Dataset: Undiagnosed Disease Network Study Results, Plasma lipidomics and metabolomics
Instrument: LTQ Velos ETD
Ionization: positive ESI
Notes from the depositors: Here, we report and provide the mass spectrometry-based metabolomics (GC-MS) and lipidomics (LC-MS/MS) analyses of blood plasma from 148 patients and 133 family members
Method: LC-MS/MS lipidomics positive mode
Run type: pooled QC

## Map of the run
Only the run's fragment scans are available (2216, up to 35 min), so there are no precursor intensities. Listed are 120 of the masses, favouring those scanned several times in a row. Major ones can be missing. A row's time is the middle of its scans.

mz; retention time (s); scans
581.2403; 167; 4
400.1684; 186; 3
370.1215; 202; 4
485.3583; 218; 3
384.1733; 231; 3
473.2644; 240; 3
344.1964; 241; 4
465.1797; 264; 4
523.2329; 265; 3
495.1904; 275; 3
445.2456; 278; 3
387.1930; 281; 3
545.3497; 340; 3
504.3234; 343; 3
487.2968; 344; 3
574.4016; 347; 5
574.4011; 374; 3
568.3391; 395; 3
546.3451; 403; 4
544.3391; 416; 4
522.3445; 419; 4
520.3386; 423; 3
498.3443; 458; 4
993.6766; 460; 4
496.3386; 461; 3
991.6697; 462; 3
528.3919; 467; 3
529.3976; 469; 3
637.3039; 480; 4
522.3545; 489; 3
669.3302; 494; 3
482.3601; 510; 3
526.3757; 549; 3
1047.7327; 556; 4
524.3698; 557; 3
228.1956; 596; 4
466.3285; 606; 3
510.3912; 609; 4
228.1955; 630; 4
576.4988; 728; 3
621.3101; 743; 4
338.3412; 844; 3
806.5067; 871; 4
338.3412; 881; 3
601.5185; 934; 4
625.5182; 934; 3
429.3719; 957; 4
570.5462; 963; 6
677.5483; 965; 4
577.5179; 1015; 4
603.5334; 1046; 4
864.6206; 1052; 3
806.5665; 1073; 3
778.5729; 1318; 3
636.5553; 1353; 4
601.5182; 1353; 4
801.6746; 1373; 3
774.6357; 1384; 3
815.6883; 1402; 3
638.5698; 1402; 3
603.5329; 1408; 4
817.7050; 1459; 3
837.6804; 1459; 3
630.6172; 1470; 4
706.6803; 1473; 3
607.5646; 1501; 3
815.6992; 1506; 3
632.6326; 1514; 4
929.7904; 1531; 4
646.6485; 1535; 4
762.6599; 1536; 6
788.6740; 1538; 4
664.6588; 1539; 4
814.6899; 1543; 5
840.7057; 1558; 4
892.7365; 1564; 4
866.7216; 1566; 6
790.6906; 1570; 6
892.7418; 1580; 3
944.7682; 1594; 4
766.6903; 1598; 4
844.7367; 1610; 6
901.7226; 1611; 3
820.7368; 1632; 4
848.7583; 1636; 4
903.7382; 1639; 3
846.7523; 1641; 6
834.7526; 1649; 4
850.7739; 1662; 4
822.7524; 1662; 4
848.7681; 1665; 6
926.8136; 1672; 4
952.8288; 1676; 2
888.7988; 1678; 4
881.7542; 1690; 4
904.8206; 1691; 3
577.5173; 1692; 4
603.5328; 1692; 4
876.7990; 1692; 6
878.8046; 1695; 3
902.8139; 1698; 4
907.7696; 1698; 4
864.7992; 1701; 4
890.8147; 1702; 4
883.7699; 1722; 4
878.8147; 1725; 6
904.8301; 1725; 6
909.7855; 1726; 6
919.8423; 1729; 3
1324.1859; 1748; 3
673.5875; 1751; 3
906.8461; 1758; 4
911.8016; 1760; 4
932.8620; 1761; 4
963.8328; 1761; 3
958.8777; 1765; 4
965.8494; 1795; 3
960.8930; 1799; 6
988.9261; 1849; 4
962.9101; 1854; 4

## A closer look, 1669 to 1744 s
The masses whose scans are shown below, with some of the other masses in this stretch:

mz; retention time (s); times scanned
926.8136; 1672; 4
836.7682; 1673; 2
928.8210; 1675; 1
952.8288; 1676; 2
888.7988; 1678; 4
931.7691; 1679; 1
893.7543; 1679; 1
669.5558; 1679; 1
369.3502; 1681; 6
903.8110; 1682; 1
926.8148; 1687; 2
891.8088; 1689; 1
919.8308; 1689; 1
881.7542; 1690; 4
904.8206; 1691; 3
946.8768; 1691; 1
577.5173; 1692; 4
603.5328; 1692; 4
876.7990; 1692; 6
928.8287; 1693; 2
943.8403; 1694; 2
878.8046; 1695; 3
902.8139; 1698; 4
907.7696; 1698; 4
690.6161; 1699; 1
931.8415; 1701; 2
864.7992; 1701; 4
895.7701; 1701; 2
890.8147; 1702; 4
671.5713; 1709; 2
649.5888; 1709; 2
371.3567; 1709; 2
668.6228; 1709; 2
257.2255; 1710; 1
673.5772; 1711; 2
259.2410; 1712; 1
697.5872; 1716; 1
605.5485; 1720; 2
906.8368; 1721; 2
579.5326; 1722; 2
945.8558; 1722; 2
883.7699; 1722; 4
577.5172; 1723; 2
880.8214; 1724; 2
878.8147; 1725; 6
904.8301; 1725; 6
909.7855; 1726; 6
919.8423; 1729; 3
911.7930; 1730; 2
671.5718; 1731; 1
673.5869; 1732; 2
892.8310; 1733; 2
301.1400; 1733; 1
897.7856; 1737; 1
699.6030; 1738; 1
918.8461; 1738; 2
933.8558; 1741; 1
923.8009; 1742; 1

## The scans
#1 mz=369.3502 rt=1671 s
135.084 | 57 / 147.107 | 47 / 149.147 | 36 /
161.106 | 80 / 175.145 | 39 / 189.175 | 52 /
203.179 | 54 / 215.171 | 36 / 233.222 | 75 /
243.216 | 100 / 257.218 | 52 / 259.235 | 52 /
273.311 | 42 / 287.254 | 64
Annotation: Best ion formula, uncertain: C27H45+. This scan alone may not settle the call. Some main peaks are unassigned, so the spectrum may be mixed.

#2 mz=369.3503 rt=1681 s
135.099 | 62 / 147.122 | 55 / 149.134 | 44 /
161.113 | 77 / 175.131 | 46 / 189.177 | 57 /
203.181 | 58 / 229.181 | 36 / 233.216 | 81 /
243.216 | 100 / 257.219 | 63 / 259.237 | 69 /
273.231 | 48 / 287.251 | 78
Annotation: Best ion formula, uncertain: C27H45+. This scan alone may not settle the call. Some main peaks are unassigned, so the spectrum may be mixed.

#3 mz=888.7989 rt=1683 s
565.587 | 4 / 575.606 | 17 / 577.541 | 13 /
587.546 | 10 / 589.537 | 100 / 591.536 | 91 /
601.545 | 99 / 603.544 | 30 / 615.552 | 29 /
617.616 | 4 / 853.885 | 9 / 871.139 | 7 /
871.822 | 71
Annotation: Composition C56H106NO6+; not identified further.

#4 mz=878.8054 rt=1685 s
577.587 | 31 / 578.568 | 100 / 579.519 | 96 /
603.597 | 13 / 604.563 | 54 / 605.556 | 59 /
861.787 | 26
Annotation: Best ion formula, uncertain: C55H106NO6+. The selected precursor is its M+2 isotope peak.

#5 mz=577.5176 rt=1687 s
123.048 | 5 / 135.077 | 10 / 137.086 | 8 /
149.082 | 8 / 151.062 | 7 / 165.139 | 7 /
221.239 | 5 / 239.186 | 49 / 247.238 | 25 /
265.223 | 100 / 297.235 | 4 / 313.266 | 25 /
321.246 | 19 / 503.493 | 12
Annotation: Best ion formula, uncertain: C37H69O4+. This scan alone may not settle the call. Some main peaks are unassigned, so the spectrum may be mixed.

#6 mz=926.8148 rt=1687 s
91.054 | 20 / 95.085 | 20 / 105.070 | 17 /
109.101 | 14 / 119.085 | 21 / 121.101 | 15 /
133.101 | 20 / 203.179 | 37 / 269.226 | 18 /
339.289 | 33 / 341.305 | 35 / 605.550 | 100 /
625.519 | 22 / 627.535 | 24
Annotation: Lipid: TG 56:5 (C59H104O6, [M+NH4]+).
Annotated peaks: 91.054 = C7H7+; 95.085 = C7H11+; 105.070 = C8H9+; 109.101 = C8H13+; 119.085 = C9H11+; 121.101 = C9H13+; 133.101 = C10H13+; 203.179 = C15H23+; 269.226 = C20H29+; 339.289 = C21H39O3+; 341.305 = C21H41O3+; 605.550 = C39H73O4+; 625.519 = C41H69O4+; 627.535 = C41H71O4+

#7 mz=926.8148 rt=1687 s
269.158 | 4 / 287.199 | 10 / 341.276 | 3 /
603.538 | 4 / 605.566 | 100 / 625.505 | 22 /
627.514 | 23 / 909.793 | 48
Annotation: Composition C59H108NO6+; not identified further. (p = 0.92). Likely class: Glycerolipids.
Annotated peaks: 605.566 = C43H73O+; 625.505 = C40H67NO4+•; 909.793 = C59H105O6+ loss of NH3

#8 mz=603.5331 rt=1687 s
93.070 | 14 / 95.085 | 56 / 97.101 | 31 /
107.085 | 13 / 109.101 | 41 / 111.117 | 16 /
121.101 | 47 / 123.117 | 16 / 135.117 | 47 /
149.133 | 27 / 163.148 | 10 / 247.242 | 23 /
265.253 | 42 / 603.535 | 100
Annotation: Composition C39H71O4+; not identified further. (p = 1.00). Likely class: Glycerolipids.
Annotated peaks: 93.070 = C7H9+; 95.085 = C7H11+; 97.101 = C7H13+; 107.085 = C8H11+; 109.101 = C8H13+; 111.117 = C8H15+; 121.101 = C9H13+; 123.117 = C9H15+; 135.117 = C10H15+; 149.133 = C11H17+; 163.148 = C12H19+; 247.242 = C18H31+; 265.253 = C18H33O+; 603.535 = C39H71O4+ precursor

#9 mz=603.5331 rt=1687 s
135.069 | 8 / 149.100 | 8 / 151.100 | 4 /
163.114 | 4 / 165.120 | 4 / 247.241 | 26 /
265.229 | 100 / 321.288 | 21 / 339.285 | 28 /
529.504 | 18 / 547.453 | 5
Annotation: Best ion formula, uncertain: C39H71O4+. This scan alone may not settle the call. Some main peaks are unassigned, so the spectrum may be mixed.

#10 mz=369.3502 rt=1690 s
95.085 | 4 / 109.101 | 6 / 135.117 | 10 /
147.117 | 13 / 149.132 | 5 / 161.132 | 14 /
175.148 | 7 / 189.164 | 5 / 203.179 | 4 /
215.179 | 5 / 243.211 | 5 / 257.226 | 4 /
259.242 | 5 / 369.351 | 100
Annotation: Composition C27H45+; not identified further. (p = 1.00). Likely class: Steroids and steroid derivatives.
Annotated peaks: 95.085 = C7H11+; 109.101 = C8H13+; 135.117 = C10H15+; 147.117 = C11H15+; 149.132 = C11H17+; 161.132 = C12H17+; 175.148 = C13H19+; 189.164 = C14H21+; 203.179 = C15H23+; 215.179 = C16H23+; 243.211 = C18H27+; 257.226 = C19H29+; 259.242 = C19H31+; 369.351 = C27H45+ precursor

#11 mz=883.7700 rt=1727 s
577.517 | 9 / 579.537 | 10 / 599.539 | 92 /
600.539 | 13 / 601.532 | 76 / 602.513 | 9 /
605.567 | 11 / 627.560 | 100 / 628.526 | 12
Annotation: Composition C55H104NaO6+; not identified further. This scan alone may not settle the call.

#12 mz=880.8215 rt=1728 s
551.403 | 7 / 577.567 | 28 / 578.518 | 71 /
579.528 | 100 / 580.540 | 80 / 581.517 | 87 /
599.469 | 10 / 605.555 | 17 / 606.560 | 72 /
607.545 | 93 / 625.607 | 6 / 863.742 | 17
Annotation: Composition C55H108NO6+; not identified further. The selected precursor is its M+2 isotope peak.

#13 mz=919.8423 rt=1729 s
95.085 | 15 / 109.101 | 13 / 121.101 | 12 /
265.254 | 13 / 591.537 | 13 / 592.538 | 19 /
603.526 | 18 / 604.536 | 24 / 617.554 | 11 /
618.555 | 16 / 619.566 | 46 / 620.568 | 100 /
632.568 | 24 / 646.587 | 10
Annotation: Composition C57H111N2O6+; not identified further. Another ion of the same compound would help confirm this.

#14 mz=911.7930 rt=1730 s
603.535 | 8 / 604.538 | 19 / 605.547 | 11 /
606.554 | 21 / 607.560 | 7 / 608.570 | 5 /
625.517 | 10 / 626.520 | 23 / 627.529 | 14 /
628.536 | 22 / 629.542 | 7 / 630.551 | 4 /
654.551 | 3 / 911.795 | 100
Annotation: Composition C57H106NaO6+; not identified further. The selected precursor is its M+2 isotope peak.

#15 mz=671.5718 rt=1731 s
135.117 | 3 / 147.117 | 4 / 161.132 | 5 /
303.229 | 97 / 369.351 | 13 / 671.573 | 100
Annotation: Tentatively the lipid CE 18:2 (C45H76O2, [M+Na]+). (p = 0.58).
Annotated peaks: 147.117 = C11H15+; 161.132 = C12H17+; 303.229 = C18H32NaO2+; 369.351 = C27H45+; 671.573 = C45H76NaO2+ precursor

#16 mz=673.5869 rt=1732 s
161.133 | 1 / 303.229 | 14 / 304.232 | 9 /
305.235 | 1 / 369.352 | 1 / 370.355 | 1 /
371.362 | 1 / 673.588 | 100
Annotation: Ion C45H78NaO2+, likely [M+Na]+ of C45H78O2; structure open. This scan alone may not settle the call. (p = 0.76).
Annotated peaks: 161.133 = C12H17+; 303.229 = C18H32NaO2+; 369.352 = C27H45+; 673.588 = C45H78NaO2+ precursor

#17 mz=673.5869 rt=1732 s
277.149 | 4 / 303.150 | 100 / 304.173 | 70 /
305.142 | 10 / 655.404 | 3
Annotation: Composition C45H78NaO2+; not identified further. This scan alone may not settle the call.

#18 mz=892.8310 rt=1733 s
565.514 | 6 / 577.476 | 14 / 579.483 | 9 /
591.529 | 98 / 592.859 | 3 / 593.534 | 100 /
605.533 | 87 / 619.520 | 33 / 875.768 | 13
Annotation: Composition C56H110NO6+; not identified further. This scan alone may not settle the call.

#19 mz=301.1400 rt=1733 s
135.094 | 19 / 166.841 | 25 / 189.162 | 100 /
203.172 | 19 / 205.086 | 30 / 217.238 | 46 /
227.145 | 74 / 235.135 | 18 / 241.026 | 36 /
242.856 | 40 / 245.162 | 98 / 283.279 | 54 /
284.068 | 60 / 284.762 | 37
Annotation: Composition C16H22NaO4+; not identified further. This scan alone may not settle the call.

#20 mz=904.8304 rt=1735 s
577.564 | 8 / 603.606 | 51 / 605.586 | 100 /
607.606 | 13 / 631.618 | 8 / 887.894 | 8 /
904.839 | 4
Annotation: Ion C57H110NO6+, likely [M+NH4]+ of C57H106O6; structure open. (p = 0.72).
Annotated peaks: 603.606 = C41H79O2+; 605.586 = C40H77O3+; 904.839 = C57H110NO6+ precursor

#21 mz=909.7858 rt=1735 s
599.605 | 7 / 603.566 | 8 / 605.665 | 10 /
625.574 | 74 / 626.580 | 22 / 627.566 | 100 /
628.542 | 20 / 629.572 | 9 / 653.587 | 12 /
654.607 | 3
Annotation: Comes out with scan 20, and the two masses fit one molecule, C57H106O6, as [M+NH4]+ there and [M+Na]+ here. The ion is then C57H106NaO6+.

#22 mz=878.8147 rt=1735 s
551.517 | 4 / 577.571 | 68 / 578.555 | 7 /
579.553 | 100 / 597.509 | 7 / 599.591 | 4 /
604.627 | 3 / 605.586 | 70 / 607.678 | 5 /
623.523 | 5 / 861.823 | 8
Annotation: Best ion formula, uncertain: C55H108NO6+.

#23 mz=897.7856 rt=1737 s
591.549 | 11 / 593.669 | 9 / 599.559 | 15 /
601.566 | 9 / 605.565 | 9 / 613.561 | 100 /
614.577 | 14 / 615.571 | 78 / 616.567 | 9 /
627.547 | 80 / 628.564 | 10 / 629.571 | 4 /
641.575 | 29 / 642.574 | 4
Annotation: Best ion formula, uncertain: C56H106NaO6+. This scan alone may not settle the call.

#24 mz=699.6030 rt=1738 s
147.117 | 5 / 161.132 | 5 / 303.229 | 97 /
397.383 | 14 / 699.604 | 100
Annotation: Likely SE 29:1/18:2, CCCCCC=CCC=CCCCCCCCC(=O)OC1CCC2(C)C(=CCC3C2CCC2(C)C(C(C)CCC(CC)C(C)C)CCC32)C1 or a close isomer (C47H80O2, [M+Na]+). (p = 0.80). Likely class: Steroids and steroid derivatives.
Annotated peaks: 147.117 = C11H15+; 161.132 = C12H17+; 303.229 = C18H32NaO2+; 397.383 = C29H49+; 699.604 = C47H80NaO2+ precursor

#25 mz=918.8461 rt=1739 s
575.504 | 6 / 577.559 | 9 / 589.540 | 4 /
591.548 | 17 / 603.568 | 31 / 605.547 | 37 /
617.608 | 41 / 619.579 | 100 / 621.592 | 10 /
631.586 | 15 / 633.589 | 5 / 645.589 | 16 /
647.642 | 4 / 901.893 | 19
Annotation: Composition C58H112NO6+; not identified further. This scan alone may not settle the call.

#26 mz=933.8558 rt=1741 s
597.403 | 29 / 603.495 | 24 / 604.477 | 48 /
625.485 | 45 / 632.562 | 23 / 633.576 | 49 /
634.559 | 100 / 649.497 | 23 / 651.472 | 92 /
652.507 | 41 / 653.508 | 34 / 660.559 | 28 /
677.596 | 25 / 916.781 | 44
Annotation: Best ion formula, uncertain: C58H113N2O6+. This scan alone may not settle the call.

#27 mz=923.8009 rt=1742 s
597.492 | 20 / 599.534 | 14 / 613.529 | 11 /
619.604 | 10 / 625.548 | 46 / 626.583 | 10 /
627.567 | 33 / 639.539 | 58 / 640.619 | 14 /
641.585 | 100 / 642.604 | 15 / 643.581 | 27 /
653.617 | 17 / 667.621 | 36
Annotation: Composition C58H108NaO6+; not identified further. Another ion of the same compound would help confirm this.

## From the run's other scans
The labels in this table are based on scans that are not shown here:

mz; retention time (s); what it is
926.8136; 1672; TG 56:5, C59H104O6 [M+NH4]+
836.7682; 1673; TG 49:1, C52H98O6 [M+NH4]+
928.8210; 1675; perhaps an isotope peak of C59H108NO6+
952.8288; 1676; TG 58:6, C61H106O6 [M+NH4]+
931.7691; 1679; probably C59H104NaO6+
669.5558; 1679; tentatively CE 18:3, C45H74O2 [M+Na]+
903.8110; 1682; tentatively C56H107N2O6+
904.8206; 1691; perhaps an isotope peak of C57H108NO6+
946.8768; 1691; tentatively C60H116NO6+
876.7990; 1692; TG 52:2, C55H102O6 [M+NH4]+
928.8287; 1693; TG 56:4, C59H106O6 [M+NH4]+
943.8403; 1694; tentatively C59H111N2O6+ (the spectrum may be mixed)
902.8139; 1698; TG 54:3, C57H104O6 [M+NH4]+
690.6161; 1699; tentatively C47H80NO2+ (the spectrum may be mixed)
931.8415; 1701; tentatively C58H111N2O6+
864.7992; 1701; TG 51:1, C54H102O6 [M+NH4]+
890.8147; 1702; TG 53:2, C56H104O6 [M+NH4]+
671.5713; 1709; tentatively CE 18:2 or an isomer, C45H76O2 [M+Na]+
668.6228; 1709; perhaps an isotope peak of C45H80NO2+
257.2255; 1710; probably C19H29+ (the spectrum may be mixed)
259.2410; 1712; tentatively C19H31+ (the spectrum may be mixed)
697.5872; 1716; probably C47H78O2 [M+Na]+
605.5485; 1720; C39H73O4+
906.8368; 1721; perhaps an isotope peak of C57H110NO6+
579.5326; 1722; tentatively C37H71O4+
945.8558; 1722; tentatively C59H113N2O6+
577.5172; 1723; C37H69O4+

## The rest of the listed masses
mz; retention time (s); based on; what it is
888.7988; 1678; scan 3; probably C56H106NO6+
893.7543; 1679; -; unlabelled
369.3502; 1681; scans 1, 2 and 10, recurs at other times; tentatively C27H45+ (the spectrum may be mixed) (perhaps background, or a peak's tail)
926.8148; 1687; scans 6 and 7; TG 56:5, C59H104O6 [M+NH4]+
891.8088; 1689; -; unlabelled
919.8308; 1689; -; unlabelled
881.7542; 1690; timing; probably [M+Na]+ of the molecule that gives 876.7990 (TG 52:2)
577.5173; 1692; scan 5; tentatively C37H69O4+ (the spectrum may be mixed)
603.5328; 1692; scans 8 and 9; C39H71O4+
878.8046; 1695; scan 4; perhaps an isotope peak of C55H106NO6+
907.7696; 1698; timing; probably [M+Na]+ of the molecule that gives 902.8139 (TG 54:3)
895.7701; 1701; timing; probably [M+Na]+ of the molecule that gives 890.8147 (TG 53:2)
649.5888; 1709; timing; probably [M+H]+ of the molecule that gives 671.5713 (tentatively CE 18:2 or an isomer)
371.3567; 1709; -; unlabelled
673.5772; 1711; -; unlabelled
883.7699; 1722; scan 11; probably C55H104NaO6+
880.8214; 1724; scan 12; perhaps an isotope peak of C55H108NO6+
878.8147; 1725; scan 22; tentatively C55H108NO6+
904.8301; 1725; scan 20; probably C57H106O6 [M+NH4]+
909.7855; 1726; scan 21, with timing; probably [M+Na]+ of the molecule that gives 904.8301 (C57H106O6)
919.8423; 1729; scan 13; probably C57H111N2O6+
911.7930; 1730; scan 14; perhaps an isotope peak of C57H106NaO6+
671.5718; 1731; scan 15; tentatively CE 18:2, C45H76O2 [M+Na]+
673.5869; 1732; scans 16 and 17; probably C45H78O2 [M+Na]+
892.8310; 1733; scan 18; probably C56H110NO6+
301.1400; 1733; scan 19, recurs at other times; probably C16H22NaO4+ (perhaps background, or a peak's tail)
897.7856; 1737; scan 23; tentatively C56H106NaO6+
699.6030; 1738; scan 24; likely SE 29:1/18:2 or an isomer, C47H80O2 [M+Na]+
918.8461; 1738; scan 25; probably C58H112NO6+
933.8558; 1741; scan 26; tentatively C58H113N2O6+
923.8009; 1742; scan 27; probably C58H108NaO6+

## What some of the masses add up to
- At 1692 s, 2 masses probably come from one molecule, TG 52:2 (C55H102O6): 876.7990 [M+NH4]+ and 881.7542 [M+Na]+.
- At 1698 s, 2 masses probably come from one molecule, TG 54:3 (C57H104O6): 902.8139 [M+NH4]+ and 907.7696 [M+Na]+.
- At 1702 s, 2 masses probably come from one molecule, TG 53:2 (C56H104O6): 890.8147 [M+NH4]+ and 895.7701 [M+Na]+.
- At 1709 s, 2 masses probably come from one molecule, tentatively CE 18:2 or an isomer (C45H76O2): 671.5713 [M+Na]+ and 649.5888 [M+H]+.
- At 1725 s, 2 masses probably come from one molecule, C57H106O6: 904.8301 [M+NH4]+ and 909.7855 [M+Na]+.